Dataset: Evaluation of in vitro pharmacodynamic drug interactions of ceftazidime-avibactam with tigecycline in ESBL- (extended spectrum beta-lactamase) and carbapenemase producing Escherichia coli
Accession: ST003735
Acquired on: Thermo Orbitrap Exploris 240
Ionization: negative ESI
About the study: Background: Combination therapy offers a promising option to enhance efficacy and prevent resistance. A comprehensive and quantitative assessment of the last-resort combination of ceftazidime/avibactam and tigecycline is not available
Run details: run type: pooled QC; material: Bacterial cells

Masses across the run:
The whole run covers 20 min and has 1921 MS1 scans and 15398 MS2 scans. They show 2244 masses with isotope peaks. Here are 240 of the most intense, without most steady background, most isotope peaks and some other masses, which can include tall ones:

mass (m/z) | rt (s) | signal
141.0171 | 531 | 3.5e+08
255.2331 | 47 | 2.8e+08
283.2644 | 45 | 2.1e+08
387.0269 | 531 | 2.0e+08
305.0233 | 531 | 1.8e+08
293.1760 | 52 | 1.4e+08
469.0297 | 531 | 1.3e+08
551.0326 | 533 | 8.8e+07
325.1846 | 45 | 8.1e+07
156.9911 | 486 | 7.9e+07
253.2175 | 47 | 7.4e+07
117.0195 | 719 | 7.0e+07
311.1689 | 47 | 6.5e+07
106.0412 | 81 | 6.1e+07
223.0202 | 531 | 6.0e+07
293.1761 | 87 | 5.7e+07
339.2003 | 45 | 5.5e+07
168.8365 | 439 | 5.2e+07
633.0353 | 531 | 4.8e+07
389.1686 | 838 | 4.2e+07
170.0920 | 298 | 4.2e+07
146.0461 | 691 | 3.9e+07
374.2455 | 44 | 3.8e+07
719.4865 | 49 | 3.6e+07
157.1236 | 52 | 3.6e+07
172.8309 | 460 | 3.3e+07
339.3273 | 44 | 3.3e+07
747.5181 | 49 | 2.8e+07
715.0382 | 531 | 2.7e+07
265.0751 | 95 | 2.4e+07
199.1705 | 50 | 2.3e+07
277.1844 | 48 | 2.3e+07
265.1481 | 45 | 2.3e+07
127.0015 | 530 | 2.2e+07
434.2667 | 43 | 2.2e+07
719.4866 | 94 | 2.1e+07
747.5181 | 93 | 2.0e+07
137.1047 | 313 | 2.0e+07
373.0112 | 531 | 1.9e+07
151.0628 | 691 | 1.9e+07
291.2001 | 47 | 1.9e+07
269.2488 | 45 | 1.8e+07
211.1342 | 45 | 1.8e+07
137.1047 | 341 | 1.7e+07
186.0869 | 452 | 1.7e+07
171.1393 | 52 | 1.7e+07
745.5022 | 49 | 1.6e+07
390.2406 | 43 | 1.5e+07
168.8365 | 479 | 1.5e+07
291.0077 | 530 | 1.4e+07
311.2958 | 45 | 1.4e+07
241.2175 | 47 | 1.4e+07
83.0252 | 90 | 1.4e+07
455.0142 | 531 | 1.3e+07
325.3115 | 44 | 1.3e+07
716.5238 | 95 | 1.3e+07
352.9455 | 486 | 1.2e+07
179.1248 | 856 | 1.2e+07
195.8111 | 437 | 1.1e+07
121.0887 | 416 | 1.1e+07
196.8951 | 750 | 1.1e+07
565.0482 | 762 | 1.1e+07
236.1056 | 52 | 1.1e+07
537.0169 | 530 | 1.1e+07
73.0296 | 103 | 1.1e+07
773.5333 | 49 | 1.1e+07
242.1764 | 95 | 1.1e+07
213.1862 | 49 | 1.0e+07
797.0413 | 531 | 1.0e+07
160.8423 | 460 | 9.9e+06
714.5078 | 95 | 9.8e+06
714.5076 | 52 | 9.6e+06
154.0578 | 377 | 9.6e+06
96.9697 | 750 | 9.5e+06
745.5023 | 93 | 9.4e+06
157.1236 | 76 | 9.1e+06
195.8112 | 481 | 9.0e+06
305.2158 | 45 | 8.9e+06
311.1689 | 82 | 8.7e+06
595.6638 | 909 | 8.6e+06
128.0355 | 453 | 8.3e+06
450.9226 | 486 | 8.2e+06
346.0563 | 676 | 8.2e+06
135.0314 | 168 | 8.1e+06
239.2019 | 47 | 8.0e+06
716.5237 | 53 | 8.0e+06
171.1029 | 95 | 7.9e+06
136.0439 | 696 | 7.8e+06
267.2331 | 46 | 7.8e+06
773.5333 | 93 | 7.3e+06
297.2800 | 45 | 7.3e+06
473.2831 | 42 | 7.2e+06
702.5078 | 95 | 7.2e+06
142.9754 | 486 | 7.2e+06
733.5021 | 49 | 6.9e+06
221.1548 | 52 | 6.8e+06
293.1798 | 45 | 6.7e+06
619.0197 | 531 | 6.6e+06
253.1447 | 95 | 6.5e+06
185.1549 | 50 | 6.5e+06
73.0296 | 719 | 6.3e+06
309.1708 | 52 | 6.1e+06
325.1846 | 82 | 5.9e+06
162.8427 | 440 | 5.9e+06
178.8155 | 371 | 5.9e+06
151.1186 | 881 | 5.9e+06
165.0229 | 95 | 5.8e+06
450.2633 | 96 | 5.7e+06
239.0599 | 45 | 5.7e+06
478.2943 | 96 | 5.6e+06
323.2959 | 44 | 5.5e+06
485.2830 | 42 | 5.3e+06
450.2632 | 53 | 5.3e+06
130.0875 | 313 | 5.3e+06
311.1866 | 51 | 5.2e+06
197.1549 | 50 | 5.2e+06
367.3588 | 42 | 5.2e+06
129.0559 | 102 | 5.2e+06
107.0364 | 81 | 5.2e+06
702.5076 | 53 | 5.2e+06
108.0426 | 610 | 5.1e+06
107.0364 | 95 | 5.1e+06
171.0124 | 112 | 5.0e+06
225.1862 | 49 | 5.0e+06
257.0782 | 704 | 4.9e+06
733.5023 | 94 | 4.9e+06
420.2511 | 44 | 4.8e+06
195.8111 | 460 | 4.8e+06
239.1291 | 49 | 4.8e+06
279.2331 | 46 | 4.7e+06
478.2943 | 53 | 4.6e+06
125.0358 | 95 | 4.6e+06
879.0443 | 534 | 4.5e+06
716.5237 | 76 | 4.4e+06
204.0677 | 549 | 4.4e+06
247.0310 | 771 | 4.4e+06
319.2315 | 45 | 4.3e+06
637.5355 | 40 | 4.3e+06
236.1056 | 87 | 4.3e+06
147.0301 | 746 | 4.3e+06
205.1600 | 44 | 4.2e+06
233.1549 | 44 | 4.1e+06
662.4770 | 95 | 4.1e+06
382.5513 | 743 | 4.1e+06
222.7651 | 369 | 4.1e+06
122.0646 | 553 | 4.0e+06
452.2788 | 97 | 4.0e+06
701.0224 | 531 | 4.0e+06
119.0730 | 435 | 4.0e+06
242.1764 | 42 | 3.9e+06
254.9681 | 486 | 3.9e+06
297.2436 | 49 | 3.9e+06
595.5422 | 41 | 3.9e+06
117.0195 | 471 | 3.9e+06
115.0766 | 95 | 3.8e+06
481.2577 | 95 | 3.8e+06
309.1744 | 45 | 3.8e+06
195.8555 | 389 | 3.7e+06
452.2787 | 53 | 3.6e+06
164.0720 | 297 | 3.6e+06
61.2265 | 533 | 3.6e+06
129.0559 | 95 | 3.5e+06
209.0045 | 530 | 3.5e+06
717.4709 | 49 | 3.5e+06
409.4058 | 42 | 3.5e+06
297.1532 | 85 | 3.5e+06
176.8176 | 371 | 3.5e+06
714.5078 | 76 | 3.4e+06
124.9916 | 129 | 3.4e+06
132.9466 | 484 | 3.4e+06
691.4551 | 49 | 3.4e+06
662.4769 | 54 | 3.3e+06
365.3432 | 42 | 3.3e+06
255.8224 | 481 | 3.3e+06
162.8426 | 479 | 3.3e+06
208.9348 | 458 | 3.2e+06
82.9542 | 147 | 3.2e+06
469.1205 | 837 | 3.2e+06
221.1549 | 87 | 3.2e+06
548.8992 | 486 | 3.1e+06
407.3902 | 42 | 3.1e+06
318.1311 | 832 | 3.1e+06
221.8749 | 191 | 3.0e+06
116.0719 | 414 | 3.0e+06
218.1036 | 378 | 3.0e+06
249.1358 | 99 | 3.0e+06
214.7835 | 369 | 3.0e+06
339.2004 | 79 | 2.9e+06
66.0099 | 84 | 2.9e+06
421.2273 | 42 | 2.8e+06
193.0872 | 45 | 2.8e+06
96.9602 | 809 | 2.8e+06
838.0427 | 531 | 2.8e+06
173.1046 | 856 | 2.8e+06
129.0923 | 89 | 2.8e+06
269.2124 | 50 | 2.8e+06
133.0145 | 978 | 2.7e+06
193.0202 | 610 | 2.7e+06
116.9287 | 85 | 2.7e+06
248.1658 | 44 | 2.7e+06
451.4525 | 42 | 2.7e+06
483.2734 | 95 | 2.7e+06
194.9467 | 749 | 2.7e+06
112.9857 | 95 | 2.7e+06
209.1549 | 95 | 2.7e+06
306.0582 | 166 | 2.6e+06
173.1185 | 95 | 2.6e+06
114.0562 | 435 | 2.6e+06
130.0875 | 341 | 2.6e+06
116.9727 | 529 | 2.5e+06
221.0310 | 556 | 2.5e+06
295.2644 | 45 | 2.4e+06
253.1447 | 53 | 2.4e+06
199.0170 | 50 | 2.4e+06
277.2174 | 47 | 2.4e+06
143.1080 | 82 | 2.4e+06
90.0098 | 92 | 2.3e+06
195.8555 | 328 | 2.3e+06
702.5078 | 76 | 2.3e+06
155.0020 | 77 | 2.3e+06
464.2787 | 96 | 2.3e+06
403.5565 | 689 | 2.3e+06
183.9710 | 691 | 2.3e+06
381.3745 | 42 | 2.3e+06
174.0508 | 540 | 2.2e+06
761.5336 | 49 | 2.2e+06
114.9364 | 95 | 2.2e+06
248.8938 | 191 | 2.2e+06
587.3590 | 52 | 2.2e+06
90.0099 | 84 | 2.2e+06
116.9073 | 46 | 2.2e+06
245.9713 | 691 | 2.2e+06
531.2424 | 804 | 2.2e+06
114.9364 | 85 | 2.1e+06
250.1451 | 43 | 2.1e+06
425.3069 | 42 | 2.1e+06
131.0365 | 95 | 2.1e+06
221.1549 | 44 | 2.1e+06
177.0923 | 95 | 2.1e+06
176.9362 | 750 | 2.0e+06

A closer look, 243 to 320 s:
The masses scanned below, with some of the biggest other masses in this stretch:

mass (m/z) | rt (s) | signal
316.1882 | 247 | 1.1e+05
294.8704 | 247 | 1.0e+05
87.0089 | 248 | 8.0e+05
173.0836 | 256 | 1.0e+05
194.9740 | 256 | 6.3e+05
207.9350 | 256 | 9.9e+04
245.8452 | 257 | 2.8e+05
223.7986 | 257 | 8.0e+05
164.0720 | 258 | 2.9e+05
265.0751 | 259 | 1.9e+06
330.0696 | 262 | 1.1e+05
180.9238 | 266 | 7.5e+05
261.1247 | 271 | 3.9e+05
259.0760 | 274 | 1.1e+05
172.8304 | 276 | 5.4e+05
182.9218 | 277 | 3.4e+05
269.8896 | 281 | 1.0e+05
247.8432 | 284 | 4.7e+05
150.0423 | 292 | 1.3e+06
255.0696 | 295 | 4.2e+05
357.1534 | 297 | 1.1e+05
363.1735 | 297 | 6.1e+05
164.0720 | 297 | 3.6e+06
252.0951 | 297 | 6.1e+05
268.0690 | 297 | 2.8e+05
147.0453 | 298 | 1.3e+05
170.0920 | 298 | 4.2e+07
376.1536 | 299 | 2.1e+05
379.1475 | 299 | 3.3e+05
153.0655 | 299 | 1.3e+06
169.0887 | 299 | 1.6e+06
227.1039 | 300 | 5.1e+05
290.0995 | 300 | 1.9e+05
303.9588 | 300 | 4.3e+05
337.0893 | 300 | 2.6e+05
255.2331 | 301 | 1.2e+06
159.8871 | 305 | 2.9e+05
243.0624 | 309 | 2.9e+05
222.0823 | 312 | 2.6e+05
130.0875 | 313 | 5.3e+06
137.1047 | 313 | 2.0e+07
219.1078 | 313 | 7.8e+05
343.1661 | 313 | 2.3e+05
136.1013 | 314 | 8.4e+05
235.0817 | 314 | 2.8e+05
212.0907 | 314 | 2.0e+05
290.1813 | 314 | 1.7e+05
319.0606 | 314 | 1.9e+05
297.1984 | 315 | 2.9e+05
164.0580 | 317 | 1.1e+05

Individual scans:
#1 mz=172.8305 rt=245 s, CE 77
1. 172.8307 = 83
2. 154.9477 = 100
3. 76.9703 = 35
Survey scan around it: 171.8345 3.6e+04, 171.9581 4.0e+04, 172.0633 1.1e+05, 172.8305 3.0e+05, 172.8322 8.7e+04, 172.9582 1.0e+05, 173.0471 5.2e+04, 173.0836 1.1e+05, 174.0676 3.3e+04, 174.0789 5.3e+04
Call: Likely inorganic or metal-containing ion. This scan alone may not settle the call. The spectrum may be mixed.

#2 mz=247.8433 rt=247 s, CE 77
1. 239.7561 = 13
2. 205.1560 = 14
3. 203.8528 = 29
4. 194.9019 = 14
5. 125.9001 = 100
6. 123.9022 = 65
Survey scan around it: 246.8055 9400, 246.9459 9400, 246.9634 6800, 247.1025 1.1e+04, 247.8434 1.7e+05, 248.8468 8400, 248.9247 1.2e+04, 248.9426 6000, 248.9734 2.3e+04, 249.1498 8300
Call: Likely inorganic or metal-containing ion.

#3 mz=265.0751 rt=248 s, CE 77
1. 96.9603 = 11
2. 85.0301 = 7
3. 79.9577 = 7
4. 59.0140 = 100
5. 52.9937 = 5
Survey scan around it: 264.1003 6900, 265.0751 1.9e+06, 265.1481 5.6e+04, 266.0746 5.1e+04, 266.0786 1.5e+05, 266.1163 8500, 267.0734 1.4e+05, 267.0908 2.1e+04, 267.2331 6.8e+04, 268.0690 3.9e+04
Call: Ion formula C10H17O6S-; adduct and structure open. This scan alone may not settle the call.
Peak assignments:
- m/z 96.9603 HO4S-
- m/z 85.0301 C4H5O2-
- m/z 59.0140 C2H3O2-

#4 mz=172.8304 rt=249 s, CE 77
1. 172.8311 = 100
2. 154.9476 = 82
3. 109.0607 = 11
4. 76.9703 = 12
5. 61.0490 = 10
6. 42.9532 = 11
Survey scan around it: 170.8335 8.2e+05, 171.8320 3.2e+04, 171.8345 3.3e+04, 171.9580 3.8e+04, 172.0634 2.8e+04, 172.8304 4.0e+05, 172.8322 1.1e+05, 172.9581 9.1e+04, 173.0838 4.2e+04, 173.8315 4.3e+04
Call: Likely inorganic or metal-containing ion.

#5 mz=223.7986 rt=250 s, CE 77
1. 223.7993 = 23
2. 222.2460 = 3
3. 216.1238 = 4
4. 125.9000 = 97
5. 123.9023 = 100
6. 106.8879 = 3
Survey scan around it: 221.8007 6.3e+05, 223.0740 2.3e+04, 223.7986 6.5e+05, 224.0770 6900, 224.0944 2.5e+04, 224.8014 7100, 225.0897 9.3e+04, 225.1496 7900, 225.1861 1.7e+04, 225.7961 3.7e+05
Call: Likely inorganic or metal-containing ion.

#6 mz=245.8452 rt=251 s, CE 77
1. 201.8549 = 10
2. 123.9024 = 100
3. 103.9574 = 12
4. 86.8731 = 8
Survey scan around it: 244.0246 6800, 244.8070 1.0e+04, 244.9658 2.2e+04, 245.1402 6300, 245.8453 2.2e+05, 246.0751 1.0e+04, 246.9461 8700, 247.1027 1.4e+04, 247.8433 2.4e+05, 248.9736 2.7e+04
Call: Likely inorganic or metal-containing ion.

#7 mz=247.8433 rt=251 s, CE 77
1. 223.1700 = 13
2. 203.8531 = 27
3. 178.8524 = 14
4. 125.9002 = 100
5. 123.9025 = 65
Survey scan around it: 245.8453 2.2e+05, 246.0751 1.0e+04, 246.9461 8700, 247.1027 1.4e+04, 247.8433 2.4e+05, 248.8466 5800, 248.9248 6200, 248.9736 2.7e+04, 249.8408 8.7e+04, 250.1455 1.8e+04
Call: Likely inorganic or metal-containing ion.

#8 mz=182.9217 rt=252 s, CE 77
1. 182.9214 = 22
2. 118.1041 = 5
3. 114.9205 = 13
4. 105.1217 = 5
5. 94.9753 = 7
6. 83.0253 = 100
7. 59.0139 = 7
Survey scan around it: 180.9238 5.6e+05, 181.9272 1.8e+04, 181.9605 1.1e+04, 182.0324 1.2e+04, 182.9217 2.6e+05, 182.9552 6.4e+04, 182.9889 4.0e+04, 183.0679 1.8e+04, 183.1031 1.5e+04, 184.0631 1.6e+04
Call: No formula scored well. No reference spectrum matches.

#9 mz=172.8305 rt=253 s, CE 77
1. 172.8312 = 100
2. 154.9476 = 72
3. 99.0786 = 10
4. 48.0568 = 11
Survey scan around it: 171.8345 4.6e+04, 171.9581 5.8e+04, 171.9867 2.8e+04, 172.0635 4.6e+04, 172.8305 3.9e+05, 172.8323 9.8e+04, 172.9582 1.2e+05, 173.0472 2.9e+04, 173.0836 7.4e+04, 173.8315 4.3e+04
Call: Likely inorganic or metal-containing ion. This scan alone may not settle the call.

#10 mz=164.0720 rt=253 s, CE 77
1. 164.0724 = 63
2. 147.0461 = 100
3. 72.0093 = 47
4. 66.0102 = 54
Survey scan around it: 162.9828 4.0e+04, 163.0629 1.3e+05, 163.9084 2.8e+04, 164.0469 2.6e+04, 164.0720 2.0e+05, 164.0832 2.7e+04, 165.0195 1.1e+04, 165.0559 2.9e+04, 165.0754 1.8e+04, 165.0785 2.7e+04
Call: Likely formula C9H11NO2 ([M-H]-, ion C9H10NO2-).
Ranked candidates for C9H11NO2 [M-H]-:
- Phenylalanine, NC(Cc1ccccc1)C(=O)O, p=0.36
- not listed, p=0.64
Peak assignments:
- m/z 164.0724 C9H10NO2- (precursor)
- m/z 147.0461 C9H7O2- (loss of NH3)
- m/z 72.0093 C2H2NO2- (loss of C7H8)

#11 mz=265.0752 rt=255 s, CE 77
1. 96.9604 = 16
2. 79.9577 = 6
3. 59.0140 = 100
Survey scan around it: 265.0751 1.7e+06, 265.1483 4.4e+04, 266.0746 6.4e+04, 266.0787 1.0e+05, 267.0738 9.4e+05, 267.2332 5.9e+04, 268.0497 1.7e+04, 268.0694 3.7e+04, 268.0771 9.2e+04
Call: Likely formula C10H18O6S ([M-H]-, ion C10H17O6S-). This scan alone may not settle the call.
Peak assignments:
- m/z 96.9604 HO4S-
- m/z 59.0140 C2H3O2-

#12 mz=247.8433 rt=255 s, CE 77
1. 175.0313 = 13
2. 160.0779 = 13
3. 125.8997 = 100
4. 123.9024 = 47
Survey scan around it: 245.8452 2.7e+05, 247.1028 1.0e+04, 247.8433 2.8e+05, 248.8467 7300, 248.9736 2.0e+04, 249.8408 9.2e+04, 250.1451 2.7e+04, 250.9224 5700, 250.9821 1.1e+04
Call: Likely inorganic or metal-containing ion.

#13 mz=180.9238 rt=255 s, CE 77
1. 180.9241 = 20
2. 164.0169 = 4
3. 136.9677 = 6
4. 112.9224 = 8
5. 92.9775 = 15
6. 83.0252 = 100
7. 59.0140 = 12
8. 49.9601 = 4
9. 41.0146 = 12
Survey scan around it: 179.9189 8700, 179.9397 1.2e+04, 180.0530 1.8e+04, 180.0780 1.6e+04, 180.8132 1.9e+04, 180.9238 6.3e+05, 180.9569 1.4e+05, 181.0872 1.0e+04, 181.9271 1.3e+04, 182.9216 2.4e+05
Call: No formula scored well. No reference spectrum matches.

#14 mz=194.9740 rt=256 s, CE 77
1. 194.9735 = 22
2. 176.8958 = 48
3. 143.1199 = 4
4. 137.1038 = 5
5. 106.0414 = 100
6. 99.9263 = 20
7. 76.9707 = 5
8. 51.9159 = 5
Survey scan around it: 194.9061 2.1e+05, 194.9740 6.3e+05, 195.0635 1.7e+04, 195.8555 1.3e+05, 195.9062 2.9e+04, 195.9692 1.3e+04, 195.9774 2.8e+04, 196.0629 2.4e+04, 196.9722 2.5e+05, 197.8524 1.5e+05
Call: Likely inorganic or metal-containing ion. This scan alone may not settle the call.

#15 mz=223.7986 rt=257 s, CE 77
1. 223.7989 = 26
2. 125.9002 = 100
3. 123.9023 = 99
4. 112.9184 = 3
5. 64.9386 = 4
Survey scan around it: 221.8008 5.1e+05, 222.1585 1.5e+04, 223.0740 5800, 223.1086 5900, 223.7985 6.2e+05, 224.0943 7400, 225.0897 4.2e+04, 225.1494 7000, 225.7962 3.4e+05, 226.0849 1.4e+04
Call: Likely inorganic or metal-containing ion.

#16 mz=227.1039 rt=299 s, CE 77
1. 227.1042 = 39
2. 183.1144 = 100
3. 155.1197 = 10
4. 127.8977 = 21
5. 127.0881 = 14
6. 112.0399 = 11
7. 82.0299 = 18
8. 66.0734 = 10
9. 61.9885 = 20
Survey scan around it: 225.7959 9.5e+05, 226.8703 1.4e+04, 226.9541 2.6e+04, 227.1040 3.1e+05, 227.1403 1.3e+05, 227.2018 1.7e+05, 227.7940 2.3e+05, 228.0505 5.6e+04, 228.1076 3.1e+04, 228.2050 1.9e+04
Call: Ion formula C10H15N2O4-; adduct and structure open.
Peak assignments:
- m/z 227.1042 C10H15N2O4- (precursor)
- m/z 183.1144 C9H15N2O2- (loss of CO2)
- m/z 155.1197 C8H15N2O- (loss of C2O3)
- m/z 127.0881 C6H11N2O-
- m/z 112.0399 C5H6NO2-
- m/z 82.0299 C4H4NO-

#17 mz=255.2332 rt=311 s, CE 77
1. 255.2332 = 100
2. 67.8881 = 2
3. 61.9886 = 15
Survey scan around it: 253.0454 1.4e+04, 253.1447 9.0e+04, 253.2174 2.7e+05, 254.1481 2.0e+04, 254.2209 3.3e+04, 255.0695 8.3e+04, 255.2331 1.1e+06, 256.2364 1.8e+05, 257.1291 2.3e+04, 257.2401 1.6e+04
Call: Ion formula C16H31O2-; adduct and structure open. This scan alone may not settle the call.

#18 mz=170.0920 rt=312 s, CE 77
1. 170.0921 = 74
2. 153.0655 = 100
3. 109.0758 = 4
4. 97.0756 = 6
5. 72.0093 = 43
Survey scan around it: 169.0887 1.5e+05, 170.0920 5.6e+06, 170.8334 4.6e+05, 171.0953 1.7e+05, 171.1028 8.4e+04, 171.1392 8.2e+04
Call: Neutral losses: NH3 to 153.0655. No formula scored well. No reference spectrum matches.

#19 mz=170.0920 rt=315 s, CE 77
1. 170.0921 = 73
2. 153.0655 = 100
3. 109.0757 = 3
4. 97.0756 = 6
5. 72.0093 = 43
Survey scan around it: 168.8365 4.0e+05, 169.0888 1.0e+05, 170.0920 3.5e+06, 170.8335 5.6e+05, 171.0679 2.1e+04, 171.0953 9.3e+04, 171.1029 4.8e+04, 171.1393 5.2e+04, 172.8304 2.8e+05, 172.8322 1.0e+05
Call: Neutral losses: NH3 to 153.0655. No formula scored well. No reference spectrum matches.

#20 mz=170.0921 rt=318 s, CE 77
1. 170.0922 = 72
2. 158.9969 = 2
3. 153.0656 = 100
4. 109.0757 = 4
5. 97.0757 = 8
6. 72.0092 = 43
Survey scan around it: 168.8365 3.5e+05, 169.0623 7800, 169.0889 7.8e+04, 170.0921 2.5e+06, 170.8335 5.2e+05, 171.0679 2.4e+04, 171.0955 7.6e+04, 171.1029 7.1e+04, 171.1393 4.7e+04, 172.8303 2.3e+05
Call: Neutral losses: NH3 to 153.0656. No formula scored well. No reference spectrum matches.

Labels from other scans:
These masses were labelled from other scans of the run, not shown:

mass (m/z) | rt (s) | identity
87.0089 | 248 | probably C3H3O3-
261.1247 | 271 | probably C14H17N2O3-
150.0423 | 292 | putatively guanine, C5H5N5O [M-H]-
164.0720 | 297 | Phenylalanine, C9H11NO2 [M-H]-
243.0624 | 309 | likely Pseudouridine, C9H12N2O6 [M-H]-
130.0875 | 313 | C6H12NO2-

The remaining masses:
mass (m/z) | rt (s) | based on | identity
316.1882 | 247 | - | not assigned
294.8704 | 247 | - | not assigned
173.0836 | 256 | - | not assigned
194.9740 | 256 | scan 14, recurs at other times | probably an inorganic or metal-containing ion (perhaps background, or a peak's tail)
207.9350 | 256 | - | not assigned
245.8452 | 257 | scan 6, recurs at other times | probably an inorganic or metal-containing ion (perhaps background, or a peak's tail)
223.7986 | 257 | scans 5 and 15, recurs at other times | probably an inorganic or metal-containing ion (perhaps background, or a peak's tail)
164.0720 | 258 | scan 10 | probably C9H11NO2 [M-H]-
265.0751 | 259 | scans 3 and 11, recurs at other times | probably C10H18O6S [M-H]- (perhaps background, or a peak's tail)
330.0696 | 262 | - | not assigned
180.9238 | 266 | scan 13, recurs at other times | not assigned (perhaps background, or a peak's tail)
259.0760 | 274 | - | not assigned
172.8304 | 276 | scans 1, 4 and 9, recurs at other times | probably an inorganic or metal-containing ion (perhaps background, or a peak's tail)
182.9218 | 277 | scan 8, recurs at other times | not assigned (perhaps background, or a peak's tail)
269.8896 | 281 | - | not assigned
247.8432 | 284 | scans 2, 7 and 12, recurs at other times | probably an inorganic or metal-containing ion (perhaps background, or a peak's tail)
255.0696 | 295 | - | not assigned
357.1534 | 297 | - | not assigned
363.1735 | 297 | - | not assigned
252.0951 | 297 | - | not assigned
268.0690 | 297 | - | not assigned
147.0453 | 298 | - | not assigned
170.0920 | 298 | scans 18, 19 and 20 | not assigned
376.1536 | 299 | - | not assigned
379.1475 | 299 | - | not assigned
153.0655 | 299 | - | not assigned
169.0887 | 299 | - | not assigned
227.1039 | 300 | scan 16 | C10H15N2O4-
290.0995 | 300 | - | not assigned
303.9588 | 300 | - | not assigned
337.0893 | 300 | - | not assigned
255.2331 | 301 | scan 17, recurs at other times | probably C16H31O2- (perhaps background, or a peak's tail)
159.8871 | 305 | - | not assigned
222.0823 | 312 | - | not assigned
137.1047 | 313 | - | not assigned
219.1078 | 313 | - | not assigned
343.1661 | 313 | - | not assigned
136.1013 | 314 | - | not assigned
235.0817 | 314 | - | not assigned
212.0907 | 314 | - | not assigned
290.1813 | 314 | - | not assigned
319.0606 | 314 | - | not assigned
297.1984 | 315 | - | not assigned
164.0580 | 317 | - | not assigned